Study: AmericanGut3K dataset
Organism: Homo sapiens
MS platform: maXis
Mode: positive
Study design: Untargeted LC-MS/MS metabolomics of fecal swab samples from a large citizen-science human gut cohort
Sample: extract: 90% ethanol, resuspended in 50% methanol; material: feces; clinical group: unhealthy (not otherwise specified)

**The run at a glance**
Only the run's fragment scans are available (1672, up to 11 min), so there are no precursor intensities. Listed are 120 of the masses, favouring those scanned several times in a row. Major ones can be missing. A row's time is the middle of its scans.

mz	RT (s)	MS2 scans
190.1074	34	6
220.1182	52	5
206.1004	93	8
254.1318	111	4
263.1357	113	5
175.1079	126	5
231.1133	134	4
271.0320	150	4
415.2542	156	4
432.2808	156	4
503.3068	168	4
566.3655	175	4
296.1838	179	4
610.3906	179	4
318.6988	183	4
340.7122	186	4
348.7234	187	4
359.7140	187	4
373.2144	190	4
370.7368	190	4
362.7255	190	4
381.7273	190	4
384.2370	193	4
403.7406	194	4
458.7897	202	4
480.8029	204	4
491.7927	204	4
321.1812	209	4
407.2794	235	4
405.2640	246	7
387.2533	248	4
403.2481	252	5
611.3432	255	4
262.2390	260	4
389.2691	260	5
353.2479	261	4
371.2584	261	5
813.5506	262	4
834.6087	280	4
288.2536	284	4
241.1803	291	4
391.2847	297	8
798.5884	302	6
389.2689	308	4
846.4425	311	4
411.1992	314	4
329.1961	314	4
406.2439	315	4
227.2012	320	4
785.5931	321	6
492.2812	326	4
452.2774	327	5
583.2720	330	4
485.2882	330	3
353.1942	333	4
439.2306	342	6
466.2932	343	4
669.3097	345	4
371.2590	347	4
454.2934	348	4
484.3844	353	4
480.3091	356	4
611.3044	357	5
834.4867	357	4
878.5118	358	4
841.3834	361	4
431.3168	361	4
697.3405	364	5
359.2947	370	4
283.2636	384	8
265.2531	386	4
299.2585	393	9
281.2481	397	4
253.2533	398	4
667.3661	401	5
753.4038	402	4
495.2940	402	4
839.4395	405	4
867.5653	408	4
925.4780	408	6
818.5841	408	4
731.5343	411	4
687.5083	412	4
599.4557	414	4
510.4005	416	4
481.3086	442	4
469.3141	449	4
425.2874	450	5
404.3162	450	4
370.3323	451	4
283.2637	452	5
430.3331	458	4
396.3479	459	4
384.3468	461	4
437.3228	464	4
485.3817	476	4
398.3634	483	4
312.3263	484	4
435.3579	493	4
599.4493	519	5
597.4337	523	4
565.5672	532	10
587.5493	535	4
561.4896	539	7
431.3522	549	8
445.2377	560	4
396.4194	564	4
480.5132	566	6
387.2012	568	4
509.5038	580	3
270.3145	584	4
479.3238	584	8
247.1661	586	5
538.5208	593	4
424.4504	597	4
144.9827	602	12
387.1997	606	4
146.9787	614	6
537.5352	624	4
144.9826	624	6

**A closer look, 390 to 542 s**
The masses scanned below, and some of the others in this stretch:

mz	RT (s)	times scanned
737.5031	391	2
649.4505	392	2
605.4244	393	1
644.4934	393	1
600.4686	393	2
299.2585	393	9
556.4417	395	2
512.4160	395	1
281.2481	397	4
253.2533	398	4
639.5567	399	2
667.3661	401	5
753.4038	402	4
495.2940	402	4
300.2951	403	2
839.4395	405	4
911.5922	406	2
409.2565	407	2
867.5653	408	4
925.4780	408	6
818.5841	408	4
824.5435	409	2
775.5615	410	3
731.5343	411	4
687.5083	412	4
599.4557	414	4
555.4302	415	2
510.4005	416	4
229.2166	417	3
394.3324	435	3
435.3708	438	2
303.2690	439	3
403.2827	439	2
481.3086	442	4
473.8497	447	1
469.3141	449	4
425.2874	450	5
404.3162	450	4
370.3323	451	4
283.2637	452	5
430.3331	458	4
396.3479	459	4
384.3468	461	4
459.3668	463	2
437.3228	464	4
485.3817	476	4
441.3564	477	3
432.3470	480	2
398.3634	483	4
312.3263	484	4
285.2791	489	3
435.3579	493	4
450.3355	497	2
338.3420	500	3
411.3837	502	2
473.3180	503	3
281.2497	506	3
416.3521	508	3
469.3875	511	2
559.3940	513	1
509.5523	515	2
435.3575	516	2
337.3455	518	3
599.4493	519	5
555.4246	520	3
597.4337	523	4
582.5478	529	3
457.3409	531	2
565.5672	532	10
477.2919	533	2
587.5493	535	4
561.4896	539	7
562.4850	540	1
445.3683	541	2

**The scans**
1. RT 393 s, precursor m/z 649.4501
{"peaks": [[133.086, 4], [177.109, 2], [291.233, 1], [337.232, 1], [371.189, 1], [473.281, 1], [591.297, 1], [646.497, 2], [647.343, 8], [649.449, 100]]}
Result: Ion formula probably C32H66NaO11+. A better scan would help confirm this.

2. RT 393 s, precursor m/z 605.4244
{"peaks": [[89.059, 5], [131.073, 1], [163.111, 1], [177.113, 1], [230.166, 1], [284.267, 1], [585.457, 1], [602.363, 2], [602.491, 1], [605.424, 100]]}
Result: [M+Na]+ of C30H62O10; a weak lead is Polidocanol, CCCCCCCCCCCCOCCOCCOCCOCCOCCOCCOCCOCCOCCO or something close to it.

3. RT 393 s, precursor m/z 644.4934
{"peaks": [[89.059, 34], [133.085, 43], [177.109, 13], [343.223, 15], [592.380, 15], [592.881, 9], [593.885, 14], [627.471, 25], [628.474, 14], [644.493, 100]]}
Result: [M+NH4]+ of C32H66O11; a weak lead is CCCCCCCCCCCCOCCOCCOCCOCCOCCOCCOCCOCCOCCOCCO or something close to it.

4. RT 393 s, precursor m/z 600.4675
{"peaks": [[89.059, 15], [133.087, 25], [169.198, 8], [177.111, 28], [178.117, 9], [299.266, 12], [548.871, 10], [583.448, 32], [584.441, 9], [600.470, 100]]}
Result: Comes out with scan 2, and together they fit one molecule, C30H62O10, as [M+Na]+ there and [M+NH4]+ here. The ion is then C30H66NO10+.

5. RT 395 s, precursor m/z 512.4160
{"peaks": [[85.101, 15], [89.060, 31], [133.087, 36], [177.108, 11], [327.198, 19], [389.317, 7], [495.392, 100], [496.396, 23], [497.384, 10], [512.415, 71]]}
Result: Ion formula C26H58NO8+; adduct and structure open. A better scan would help confirm this.

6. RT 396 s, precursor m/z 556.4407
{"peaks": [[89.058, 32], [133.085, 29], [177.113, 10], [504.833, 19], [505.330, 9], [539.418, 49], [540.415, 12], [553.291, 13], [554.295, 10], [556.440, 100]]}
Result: Ion formula probably C28H62NO9+. A better scan would help confirm this.

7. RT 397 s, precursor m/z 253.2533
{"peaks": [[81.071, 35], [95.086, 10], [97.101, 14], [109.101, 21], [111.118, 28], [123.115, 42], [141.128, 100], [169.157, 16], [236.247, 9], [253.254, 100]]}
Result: Ion formula probably C17H33O+. A better scan would help confirm this.
Peaks: 95.086 C7H11+; 97.101 C7H13+; 109.101 C8H13+; 111.118 C8H15+; 141.128 C9H17O+; 253.254 precursor
Structure candidates for C17H32O [M+H]+, most likely first: 12% heptadec-16-en-2-one, C=CCCCCCCCCCCCCCC(C)=O; 7% 2-[(Z)-dec-2-enyl]-3-pentyloxirane, CCCCCCCC=CCC1OC1CCCCC; 81% something else

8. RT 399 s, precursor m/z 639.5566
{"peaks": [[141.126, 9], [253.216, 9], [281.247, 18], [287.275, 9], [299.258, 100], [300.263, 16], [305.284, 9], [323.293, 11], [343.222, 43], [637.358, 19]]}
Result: Ion formula probably C39H75O6+.
Peaks: 253.216 C16H29O2+; 281.247 C18H33O2+; 299.258 C18H35O3+; 305.284 C21H37O+

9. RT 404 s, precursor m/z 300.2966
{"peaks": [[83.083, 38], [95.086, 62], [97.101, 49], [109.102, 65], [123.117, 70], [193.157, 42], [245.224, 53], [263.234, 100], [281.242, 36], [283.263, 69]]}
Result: Fragments with one fitting formula: 95.086 C7H11+.

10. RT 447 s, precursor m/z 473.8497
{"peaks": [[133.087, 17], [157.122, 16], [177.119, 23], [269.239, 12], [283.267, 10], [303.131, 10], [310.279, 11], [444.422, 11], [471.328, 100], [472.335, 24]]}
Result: Fragments with one fitting formula: 157.122 C9H17O2+, 133.087 C6H13O3+. Possible markers: 133.087 (polyethylene glycol unit).

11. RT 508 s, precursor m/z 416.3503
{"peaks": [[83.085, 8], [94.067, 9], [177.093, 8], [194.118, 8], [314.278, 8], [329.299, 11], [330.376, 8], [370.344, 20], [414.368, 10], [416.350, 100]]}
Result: Precursor loses CH2O2 to 370.344. Fragments with one fitting formula: 83.085 C6H11+.

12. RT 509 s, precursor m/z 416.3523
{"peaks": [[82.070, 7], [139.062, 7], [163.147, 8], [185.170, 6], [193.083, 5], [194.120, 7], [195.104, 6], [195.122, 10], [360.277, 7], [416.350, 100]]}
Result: Ion formula probably C27H46NO2+.

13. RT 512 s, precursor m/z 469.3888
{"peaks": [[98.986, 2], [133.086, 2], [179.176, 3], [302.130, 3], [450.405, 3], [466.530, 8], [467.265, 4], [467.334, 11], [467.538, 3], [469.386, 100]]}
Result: Ion formula probably C26H54NaO5+. Another ion of the same compound would help confirm this.

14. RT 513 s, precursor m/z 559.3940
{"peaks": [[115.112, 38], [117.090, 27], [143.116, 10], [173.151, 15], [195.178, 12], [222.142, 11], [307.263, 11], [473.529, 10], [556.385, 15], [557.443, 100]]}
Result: Fragments with one fitting formula: 115.112 C7H15O+.

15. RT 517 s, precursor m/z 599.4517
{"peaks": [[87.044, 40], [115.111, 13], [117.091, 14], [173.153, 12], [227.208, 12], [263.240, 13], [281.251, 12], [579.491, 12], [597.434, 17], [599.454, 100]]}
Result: Ion formula probably C34H63O8+.

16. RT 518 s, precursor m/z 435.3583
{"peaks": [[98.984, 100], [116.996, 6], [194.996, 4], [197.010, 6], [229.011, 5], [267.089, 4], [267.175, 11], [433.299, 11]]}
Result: [M+H]+ of C24H51O4P; a weak lead is Tris(2-ethylhexyl)phosphate, CCCCC(CC)COP(=O)(OCC(CC)CCCC)OCC(CC)CCCC or something close to it. A better scan would help confirm this.
Peaks: 98.984 H4O4P+
Structure candidates for C24H51O4P [M+H]+, most likely first: 31% Tris(2-ethylhexyl)phosphate, CCCCC(CC)COP(=O)(OCC(CC)CCCC)OCC(CC)CCCC; 4% trioctyl phosphate, CCCCCCCCOP(=O)(OCCCCCCCC)OCCCCCCCC; 3% didodecyl hydrogen phosphate, CCCCCCCCCCCCOP(=O)(O)OCCCCCCCCCCCC; 62% something else

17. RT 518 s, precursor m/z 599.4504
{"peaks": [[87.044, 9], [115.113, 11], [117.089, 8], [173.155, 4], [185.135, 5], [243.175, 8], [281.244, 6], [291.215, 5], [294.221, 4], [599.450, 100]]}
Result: Ion formula probably C34H63O8+. A better scan would help confirm this.

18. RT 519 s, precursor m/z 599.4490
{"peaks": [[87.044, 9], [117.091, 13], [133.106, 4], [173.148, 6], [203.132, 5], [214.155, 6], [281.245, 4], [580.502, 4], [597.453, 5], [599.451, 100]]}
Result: Ion formula probably C32H64NaO8+. A better scan would help confirm this.

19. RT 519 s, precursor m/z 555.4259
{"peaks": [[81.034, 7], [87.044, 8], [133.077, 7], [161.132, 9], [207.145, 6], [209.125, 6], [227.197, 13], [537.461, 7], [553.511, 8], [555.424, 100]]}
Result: Ion formula probably C30H60NaO7+. A better scan would help confirm this.

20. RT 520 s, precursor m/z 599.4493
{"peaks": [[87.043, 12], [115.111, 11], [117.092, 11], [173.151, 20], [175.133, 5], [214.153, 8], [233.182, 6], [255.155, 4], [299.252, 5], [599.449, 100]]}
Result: Ion formula probably C34H63O8+. A better scan would help confirm this.

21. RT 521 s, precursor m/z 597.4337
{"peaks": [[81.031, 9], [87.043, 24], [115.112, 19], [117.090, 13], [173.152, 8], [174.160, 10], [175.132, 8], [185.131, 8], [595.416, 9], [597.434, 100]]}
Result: Ion formula probably C32H62NaO8+. Another ion of the same compound would help confirm this.

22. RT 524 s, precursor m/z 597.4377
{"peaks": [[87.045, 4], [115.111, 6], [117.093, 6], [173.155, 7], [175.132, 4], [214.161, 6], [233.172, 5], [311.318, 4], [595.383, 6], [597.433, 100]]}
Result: Fragments with one fitting formula: 87.045 C4H7O2+.

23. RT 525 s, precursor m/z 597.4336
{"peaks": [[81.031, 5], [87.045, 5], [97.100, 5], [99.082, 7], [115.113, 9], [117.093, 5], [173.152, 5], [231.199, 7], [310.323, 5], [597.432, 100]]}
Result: Ion formula C32H62NaO8+; adduct and structure open. Another ion of the same compound would help confirm this.

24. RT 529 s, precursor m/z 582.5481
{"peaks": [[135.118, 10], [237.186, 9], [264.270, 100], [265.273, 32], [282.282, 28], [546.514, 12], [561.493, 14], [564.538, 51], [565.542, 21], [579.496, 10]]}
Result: Ion formula C36H72NO4+; adduct and structure open.

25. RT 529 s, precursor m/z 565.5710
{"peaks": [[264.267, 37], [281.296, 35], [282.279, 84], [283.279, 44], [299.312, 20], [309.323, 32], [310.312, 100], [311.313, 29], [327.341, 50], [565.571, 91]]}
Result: Unknown.

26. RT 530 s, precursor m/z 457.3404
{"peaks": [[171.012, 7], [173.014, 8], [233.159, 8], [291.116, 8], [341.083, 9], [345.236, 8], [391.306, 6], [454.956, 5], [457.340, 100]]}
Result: Ion formula probably C28H45N2O3+. A better scan would help confirm this.

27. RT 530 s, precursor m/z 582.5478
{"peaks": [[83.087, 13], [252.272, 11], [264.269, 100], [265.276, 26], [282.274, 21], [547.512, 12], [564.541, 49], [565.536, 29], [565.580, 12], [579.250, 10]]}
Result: A weak lead: Cer 36:1;O3, C36H71NO4, [M+H]+.

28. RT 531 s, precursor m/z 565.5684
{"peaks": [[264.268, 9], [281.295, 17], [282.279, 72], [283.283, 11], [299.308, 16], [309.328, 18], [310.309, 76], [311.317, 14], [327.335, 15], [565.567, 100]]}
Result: Ion formula C36H73N2O2+; adduct and structure open. A better scan would help confirm this.

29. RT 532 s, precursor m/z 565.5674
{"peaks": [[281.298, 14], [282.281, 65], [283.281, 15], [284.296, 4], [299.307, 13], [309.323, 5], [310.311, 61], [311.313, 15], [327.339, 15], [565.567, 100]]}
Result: Ion formula C36H73N2O2+; adduct and structure open. A better scan would help confirm this.

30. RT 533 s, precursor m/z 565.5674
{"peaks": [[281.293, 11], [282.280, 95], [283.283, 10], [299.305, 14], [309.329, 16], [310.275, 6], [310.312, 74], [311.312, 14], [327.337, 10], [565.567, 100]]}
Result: Likely N-[2-(hexadecanoylamino)ethyl]octadecanamide, CCCCCCCCCCCCCCCCCC(=O)NCCNC(=O)CCCCCCCCCCCCCCC or a close isomer (C36H72N2O2, [M+H]+). Likely class: Fatty Acyls. A better scan would help confirm this.
Peaks: 282.280 C18H36NO+; 299.305 C18H39N2O+; 310.275 C19H36NO2+; 310.312 C20H40NO+; 327.337 C20H43N2O+; 565.567 precursor

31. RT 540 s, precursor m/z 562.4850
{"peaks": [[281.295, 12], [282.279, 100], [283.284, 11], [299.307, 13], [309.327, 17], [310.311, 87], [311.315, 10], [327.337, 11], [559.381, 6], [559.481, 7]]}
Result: Formula candidates: C35H64NO4+ 0.33.

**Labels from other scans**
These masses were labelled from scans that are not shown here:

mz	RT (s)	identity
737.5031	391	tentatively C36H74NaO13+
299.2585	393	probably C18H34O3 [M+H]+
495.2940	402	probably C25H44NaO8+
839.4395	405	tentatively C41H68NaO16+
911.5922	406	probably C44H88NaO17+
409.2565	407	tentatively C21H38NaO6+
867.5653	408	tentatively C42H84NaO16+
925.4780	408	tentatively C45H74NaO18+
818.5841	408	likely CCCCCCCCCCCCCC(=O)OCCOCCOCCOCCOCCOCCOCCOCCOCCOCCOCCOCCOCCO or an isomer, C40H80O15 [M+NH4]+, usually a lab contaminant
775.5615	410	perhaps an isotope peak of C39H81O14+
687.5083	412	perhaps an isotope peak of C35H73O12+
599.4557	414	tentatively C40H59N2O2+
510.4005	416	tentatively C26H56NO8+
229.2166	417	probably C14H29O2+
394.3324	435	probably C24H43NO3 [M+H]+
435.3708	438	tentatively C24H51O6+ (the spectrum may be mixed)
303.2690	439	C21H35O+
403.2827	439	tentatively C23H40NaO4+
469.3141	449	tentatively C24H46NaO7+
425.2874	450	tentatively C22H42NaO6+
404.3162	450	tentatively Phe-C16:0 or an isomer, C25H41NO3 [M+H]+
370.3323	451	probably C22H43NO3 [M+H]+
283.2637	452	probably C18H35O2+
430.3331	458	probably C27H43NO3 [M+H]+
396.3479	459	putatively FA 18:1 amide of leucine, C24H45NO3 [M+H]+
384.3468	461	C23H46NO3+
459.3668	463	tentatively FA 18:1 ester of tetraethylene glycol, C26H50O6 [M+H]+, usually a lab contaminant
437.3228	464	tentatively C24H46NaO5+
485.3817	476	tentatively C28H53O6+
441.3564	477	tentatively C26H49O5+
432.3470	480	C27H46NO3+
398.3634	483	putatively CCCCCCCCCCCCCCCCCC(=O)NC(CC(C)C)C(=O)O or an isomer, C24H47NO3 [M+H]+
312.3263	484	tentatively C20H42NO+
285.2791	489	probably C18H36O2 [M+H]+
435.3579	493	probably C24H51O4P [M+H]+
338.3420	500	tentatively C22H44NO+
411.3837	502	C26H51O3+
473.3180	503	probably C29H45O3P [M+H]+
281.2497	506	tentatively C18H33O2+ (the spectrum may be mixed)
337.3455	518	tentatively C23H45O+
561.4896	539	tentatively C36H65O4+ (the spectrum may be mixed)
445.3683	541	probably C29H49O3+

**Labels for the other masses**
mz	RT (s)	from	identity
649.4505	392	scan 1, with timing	probably [M+Na]+ of the molecule that gives 644.4934 (tentatively CCCCCCCCCCCCOCCOCCOCCOCCOCCOCCOCCOCCOCCOCCO or an isomer), usually a lab contaminant
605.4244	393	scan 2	tentatively Polidocanol or an isomer, C30H62O10 [M+Na]+, usually a lab contaminant
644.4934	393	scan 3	tentatively CCCCCCCCCCCCOCCOCCOCCOCCOCCOCCOCCOCCOCCOCCO or an isomer, C32H66O11 [M+NH4]+, usually a lab contaminant
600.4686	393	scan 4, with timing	probably [M+NH4]+ of the molecule that gives 605.4244 (tentatively Polidocanol or an isomer), usually a lab contaminant
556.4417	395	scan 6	tentatively C28H62NO9+, in a PEG-type series, so probably a contaminant
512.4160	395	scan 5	probably C26H58NO8+, in a PEG-type series, so probably a contaminant
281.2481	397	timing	probably [M+H-H2O]+ of the molecule that gives 299.2585 (C18H34O3)
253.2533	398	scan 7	tentatively C17H33O+
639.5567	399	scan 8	tentatively C39H75O6+
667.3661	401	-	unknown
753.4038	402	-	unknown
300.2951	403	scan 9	unknown
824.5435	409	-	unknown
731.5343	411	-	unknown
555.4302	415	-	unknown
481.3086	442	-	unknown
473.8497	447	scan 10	unknown
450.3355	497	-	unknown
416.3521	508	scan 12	tentatively C27H46NO2+
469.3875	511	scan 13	tentatively C26H54NaO5+
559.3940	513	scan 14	unknown
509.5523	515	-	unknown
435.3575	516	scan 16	tentatively Tris(2-ethylhexyl)phosphate or an isomer, C24H51O4P [M+H]+, usually a lab contaminant
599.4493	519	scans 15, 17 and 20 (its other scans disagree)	tentatively C34H63O8+
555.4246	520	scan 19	tentatively C30H60NaO7+
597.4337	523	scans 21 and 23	tentatively C32H62NaO8+
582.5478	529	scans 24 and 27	tentatively Cer 36:1;O3, C36H71NO4 [M+H]+
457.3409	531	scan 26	tentatively C28H45N2O3+
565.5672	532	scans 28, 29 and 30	likely N-[2-(hexadecanoylamino)ethyl]octadecanamide or an isomer, C36H72N2O2 [M+H]+, usually a lab contaminant
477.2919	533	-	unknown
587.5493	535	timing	probably [M+Na]+ of the molecule that gives 565.5672 (likely N-[2-(hexadecanoylamino)ethyl]octadecanamide or an isomer), usually a lab contaminant
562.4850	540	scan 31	unknown

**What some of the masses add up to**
- At 393 s, 2 masses probably come from one molecule, tentatively Polidocanol or an isomer (C30H62O10), usually a lab contaminant: 605.4244 [M+Na]+ and 600.4686 [M+NH4]+.
- At 393 s, 2 masses probably come from one molecule, tentatively CCCCCCCCCCCCOCCOCCOCCOCCOCCOCCOCCOCCOCCOCCO or an isomer (C32H66O11), usually a lab contaminant: 644.4934 [M+NH4]+ and 649.4505 [M+Na]+.
- At 393 s, 2 masses probably come from one molecule, C18H34O3: 299.2585 [M+H]+ and 281.2481 [M+H-H2O]+.
- At 532 s, 2 masses probably come from one molecule, likely N-[2-(hexadecanoylamino)ethyl]octadecanamide or an isomer (C36H72N2O2), usually a lab contaminant: 565.5672 [M+H]+ and 587.5493 [M+Na]+.